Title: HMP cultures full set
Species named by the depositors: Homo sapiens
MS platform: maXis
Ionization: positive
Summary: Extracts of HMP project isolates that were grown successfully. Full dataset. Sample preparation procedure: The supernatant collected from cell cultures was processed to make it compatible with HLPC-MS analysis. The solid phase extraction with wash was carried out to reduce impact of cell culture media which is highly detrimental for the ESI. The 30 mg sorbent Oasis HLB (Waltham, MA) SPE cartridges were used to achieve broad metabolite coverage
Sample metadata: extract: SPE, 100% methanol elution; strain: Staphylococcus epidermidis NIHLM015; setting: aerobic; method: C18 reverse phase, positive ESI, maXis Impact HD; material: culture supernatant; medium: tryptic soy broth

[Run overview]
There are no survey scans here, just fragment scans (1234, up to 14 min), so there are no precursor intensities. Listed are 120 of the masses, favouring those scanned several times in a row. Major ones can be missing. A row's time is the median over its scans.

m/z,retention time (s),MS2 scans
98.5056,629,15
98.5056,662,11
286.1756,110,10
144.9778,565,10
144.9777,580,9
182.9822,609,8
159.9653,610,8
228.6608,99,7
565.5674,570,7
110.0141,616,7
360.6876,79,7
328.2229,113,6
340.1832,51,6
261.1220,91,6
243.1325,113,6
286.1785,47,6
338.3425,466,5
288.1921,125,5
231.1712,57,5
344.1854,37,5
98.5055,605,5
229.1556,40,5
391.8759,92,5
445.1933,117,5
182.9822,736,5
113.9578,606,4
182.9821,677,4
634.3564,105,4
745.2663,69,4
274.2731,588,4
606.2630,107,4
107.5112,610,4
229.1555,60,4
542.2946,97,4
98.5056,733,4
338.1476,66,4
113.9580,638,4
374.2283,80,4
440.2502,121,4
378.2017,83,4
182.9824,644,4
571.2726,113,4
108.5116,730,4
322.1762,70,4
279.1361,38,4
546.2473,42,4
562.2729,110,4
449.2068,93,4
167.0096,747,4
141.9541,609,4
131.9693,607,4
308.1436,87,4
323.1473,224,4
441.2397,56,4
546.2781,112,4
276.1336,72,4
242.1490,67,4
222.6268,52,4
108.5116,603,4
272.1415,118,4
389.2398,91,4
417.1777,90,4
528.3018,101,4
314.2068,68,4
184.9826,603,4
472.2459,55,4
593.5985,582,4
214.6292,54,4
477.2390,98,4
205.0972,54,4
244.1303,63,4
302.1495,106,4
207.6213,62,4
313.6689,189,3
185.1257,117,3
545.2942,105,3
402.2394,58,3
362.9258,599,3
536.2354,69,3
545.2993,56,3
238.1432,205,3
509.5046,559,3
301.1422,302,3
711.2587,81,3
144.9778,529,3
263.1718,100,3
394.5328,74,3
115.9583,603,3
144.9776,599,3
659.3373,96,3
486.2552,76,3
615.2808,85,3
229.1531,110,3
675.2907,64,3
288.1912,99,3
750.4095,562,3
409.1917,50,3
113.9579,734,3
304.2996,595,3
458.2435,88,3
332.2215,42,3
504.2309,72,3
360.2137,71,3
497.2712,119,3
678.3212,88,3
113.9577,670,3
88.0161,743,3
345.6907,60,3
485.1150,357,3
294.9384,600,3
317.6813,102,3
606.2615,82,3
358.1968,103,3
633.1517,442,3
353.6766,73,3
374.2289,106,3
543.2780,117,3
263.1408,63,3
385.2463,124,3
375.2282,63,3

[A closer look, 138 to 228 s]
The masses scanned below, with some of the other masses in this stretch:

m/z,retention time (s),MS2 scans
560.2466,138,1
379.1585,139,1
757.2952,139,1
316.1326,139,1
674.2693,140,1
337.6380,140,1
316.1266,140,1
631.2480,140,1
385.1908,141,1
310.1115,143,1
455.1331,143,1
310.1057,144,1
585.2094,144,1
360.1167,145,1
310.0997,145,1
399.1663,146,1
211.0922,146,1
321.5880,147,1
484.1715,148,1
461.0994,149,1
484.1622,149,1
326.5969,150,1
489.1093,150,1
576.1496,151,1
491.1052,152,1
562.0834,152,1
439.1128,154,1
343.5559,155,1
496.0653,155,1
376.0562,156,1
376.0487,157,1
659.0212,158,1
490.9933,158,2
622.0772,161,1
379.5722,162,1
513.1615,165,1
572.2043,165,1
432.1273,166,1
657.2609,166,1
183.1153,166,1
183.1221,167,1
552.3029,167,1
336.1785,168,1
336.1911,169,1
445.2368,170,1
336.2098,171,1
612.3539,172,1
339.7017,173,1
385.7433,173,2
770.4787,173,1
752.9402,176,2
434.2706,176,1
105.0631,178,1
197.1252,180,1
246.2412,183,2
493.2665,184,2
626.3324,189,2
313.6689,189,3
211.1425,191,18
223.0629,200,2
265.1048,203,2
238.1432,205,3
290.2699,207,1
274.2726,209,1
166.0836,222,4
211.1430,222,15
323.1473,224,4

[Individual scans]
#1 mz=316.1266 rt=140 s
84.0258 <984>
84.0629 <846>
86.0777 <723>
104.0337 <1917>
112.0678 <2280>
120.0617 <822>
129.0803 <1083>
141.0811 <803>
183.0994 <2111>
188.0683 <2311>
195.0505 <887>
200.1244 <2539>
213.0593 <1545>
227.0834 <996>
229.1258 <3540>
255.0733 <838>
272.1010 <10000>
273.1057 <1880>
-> Best ion formula, uncertain: C16H18N3O4+.

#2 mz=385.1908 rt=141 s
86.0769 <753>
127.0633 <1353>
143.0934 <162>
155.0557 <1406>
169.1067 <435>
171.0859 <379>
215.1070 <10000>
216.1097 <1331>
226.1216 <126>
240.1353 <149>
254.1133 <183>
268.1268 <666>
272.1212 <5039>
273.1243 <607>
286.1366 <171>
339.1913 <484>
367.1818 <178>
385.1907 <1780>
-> Tentative formulas, best first: C17H29N4O4S+, score 0.21.

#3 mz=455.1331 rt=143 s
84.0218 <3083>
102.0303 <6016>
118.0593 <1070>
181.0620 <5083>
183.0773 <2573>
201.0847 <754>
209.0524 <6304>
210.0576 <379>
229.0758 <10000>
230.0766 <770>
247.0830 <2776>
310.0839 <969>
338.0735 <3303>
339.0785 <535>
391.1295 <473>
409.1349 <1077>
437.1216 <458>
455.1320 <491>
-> Tentative formulas, best first: C21H23F3N2O4P+, score 0.14.

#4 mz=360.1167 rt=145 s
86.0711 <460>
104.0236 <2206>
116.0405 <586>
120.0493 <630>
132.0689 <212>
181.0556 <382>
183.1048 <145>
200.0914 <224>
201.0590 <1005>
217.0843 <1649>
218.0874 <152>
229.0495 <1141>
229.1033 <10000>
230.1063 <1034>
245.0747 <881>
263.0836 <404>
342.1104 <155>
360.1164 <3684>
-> Tentative formulas, best first: C15H20F2N3O3S+, score 0.47.

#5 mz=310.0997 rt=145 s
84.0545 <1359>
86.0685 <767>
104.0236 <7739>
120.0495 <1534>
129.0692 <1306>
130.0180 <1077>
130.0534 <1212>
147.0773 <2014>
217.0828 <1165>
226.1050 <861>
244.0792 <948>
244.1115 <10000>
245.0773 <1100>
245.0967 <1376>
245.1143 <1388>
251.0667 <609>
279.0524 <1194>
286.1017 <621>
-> Small ions: 129.0692 C10H9+, 84.0545 C3H6N3+.

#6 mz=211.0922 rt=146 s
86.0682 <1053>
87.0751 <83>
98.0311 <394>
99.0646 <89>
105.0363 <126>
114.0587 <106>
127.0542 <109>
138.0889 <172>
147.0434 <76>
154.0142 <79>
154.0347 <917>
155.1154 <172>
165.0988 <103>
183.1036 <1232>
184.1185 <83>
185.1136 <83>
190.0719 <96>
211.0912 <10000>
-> No annotation.

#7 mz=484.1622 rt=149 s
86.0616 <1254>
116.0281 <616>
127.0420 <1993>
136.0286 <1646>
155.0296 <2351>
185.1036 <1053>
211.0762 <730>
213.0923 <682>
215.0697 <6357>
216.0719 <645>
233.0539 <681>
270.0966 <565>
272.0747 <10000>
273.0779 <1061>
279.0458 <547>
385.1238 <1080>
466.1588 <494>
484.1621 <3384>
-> Not annotated.

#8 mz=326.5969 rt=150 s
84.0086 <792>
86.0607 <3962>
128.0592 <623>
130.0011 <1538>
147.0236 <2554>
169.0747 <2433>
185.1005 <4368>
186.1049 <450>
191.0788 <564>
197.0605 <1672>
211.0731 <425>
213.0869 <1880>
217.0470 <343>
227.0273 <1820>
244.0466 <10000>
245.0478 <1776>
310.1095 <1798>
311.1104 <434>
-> Small ions: 86.0607 C4H8NO+, 84.0086 C3H2NO2+.

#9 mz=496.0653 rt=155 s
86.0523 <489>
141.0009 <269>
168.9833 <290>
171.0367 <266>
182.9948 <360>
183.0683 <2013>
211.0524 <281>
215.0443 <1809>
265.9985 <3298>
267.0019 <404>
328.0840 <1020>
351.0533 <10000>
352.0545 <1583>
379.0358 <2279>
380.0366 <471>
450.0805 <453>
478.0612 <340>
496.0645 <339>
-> Likely metal adduct ion. Estimated probability 0.50.

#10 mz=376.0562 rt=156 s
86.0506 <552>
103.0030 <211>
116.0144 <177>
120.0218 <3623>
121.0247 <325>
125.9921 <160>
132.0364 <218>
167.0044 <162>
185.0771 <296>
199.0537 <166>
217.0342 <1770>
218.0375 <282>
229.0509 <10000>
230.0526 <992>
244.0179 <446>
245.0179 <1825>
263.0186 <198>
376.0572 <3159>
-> No confident match or formula.

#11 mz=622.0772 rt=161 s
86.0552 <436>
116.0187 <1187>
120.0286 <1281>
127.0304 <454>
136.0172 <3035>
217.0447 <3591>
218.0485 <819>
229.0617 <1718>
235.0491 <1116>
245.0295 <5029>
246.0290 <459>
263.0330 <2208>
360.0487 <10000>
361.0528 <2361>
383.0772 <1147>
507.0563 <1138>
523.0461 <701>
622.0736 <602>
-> Unknown.

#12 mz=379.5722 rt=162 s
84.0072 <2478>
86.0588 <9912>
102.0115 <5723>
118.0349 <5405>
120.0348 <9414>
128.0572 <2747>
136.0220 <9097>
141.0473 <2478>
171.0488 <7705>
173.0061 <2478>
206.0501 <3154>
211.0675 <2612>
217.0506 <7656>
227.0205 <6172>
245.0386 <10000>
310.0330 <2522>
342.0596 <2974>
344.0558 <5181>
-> Small ions: 86.0588 C4H8NO+, 84.0072 C3H2NO2+.

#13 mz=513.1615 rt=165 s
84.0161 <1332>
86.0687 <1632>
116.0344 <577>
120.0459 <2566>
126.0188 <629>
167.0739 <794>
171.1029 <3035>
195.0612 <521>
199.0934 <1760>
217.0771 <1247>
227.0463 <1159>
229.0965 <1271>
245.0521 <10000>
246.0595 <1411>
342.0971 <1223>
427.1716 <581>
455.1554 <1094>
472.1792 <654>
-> Small ions: 126.0188 C5H4NO3+, 116.0344 C4H6NO3+.

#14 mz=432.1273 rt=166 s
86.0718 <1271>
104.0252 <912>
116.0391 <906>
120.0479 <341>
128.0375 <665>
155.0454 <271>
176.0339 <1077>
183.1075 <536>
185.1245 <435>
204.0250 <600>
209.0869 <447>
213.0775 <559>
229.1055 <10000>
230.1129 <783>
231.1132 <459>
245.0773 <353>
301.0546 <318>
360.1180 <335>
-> No confident match or formula.

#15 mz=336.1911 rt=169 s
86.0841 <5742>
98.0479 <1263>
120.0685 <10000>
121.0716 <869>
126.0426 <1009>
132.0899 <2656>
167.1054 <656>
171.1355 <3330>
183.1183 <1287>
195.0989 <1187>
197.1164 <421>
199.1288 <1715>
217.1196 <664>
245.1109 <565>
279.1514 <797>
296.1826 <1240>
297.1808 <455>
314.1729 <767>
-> Tentative formulas, best first: C17H26N3O4+, score 0.18.

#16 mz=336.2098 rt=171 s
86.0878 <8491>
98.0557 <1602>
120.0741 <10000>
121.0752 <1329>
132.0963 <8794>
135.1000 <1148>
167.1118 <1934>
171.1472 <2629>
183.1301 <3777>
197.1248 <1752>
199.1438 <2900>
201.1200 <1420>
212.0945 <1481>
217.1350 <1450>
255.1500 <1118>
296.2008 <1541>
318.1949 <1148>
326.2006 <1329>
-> Small ions: 135.1000 C6H15O3+.

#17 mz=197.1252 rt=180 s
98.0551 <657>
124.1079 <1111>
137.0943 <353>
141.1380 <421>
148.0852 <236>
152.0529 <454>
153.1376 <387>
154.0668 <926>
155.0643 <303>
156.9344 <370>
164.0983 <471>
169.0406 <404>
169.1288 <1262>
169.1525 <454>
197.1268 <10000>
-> Losses from the precursor: CO to 169.1288. Small ions: 141.1380 C8H17N2+.

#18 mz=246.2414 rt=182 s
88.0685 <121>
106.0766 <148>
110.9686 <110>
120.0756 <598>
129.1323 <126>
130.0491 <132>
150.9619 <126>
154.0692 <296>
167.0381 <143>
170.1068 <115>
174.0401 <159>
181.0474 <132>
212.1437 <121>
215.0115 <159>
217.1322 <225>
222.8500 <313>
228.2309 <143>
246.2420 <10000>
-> Best ion formula, uncertain: C14H32NO2+. A better scan would help confirm this.

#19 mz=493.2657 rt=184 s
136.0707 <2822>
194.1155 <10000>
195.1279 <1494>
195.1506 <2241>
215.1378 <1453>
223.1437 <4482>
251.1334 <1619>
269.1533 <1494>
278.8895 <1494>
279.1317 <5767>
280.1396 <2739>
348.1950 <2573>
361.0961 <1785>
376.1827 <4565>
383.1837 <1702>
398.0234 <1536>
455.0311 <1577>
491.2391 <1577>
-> Ion C24H37N4O7+, likely [M+H]+ of C24H36N4O7; structure open. A better scan would help confirm this. Estimated probability 0.81.
Fragment ions:
376.1827 = C19H26N3O5+
348.1950 = C23H26NO2+
280.1396 = C11H22NO7+
279.1317 = C14H19N2O4+
269.1533 = C18H21O2+
251.1334 = C8H19N4O5+
223.1437 = C12H19N2O2+
215.1378 = C10H19N2O3+
136.0707 = C3H10N3O3+

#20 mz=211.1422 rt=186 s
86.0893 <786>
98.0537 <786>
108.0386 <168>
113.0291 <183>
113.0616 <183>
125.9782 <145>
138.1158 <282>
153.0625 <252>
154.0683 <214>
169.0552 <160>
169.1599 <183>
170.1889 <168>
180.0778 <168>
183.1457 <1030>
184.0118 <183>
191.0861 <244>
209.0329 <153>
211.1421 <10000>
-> Composition C11H19N2O2+; not identified further. A better scan would help confirm this.

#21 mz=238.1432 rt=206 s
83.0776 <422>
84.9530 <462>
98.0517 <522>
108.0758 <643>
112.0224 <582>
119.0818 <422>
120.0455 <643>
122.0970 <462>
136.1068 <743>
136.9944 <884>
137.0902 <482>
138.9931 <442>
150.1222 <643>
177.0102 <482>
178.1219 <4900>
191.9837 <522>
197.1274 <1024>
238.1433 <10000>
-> Ion C13H20NO3+, likely [M+H]+ of C13H19NO3; structure open.

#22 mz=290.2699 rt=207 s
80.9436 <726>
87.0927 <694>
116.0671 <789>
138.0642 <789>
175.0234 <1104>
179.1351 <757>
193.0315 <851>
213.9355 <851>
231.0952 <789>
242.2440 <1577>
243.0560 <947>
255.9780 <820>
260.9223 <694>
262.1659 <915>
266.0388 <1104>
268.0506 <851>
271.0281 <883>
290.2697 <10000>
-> Best ion formula, uncertain: C16H36NO3+. A better scan would help confirm this.

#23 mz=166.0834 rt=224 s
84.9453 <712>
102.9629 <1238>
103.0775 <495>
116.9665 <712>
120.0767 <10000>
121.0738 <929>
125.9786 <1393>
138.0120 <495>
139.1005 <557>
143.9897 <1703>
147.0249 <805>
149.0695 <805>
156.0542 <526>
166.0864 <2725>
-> Losses from the precursor: CH2O2 to 120.0767. Tentative formulas, best first: C4H12N3O4+, score 0.10.

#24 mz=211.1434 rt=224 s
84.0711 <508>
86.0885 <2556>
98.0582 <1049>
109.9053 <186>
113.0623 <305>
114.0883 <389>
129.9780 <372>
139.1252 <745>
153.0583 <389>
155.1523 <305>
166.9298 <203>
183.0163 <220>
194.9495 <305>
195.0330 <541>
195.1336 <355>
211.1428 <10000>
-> Best ion formula, uncertain: C11H19N2O2+. A better scan would help confirm this.

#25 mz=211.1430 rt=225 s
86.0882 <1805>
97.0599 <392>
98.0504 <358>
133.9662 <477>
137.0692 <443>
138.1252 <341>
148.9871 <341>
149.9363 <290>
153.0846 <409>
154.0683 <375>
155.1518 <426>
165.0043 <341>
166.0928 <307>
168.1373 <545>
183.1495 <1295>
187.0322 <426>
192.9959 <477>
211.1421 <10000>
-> Best ion formula, uncertain: C11H19N2O2+. A better scan would help confirm this.

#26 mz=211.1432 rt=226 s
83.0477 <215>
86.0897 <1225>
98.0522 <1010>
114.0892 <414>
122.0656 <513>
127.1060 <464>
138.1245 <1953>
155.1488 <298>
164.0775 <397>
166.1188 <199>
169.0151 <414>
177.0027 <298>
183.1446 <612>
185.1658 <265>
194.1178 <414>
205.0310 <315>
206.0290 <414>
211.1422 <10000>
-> Best ion formula, uncertain: C11H19N2O2+.

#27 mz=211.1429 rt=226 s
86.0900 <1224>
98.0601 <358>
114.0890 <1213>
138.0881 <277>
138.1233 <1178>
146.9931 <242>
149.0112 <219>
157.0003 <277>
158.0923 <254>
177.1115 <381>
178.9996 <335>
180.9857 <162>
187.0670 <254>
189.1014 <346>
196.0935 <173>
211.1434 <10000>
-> Best ion formula, uncertain: C11H19N2O2+.

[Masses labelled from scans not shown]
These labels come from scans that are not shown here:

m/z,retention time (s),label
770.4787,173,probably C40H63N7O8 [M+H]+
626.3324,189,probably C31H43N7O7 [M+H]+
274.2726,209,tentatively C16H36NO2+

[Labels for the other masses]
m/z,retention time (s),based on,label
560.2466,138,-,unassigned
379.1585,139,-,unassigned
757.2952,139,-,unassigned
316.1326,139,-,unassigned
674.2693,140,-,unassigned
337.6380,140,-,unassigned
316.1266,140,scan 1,tentatively C16H18N3O4+
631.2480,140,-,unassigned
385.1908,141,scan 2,unassigned
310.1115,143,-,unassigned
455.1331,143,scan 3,unassigned
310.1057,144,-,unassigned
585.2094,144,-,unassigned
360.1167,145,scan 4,unassigned
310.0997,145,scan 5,unassigned
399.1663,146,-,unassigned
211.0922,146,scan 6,unassigned
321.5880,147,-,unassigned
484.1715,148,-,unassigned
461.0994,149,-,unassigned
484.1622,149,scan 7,unassigned
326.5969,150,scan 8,unassigned
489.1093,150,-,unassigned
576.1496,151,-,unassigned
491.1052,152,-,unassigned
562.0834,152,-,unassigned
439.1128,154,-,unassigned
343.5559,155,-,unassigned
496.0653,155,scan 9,probably a metal adduct ion
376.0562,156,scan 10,unassigned
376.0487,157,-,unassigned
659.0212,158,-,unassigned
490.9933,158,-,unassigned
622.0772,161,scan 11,unassigned
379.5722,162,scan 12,unassigned
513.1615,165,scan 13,unassigned
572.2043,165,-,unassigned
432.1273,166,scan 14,unassigned
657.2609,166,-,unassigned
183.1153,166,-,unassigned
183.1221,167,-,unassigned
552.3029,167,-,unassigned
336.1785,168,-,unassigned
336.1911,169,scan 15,unassigned
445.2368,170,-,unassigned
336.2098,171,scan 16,unassigned
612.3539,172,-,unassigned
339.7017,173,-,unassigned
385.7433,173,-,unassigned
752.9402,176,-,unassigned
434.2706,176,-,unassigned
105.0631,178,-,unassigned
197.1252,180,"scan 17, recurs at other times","unassigned (perhaps background, or a peak's tail)"
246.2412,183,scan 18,tentatively C14H32NO2+
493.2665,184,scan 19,probably C24H36N4O7 [M+H]+
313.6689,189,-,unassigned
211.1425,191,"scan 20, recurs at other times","probably C11H19N2O2+ (perhaps background, or a peak's tail)"
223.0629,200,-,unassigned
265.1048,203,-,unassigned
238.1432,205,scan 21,probably C13H19NO3 [M+H]+
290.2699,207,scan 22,tentatively C16H36NO3+
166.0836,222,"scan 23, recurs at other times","unassigned (perhaps background, or a peak's tail)"
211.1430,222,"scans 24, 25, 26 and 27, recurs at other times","tentatively C11H19N2O2+ (perhaps background, or a peak's tail)"
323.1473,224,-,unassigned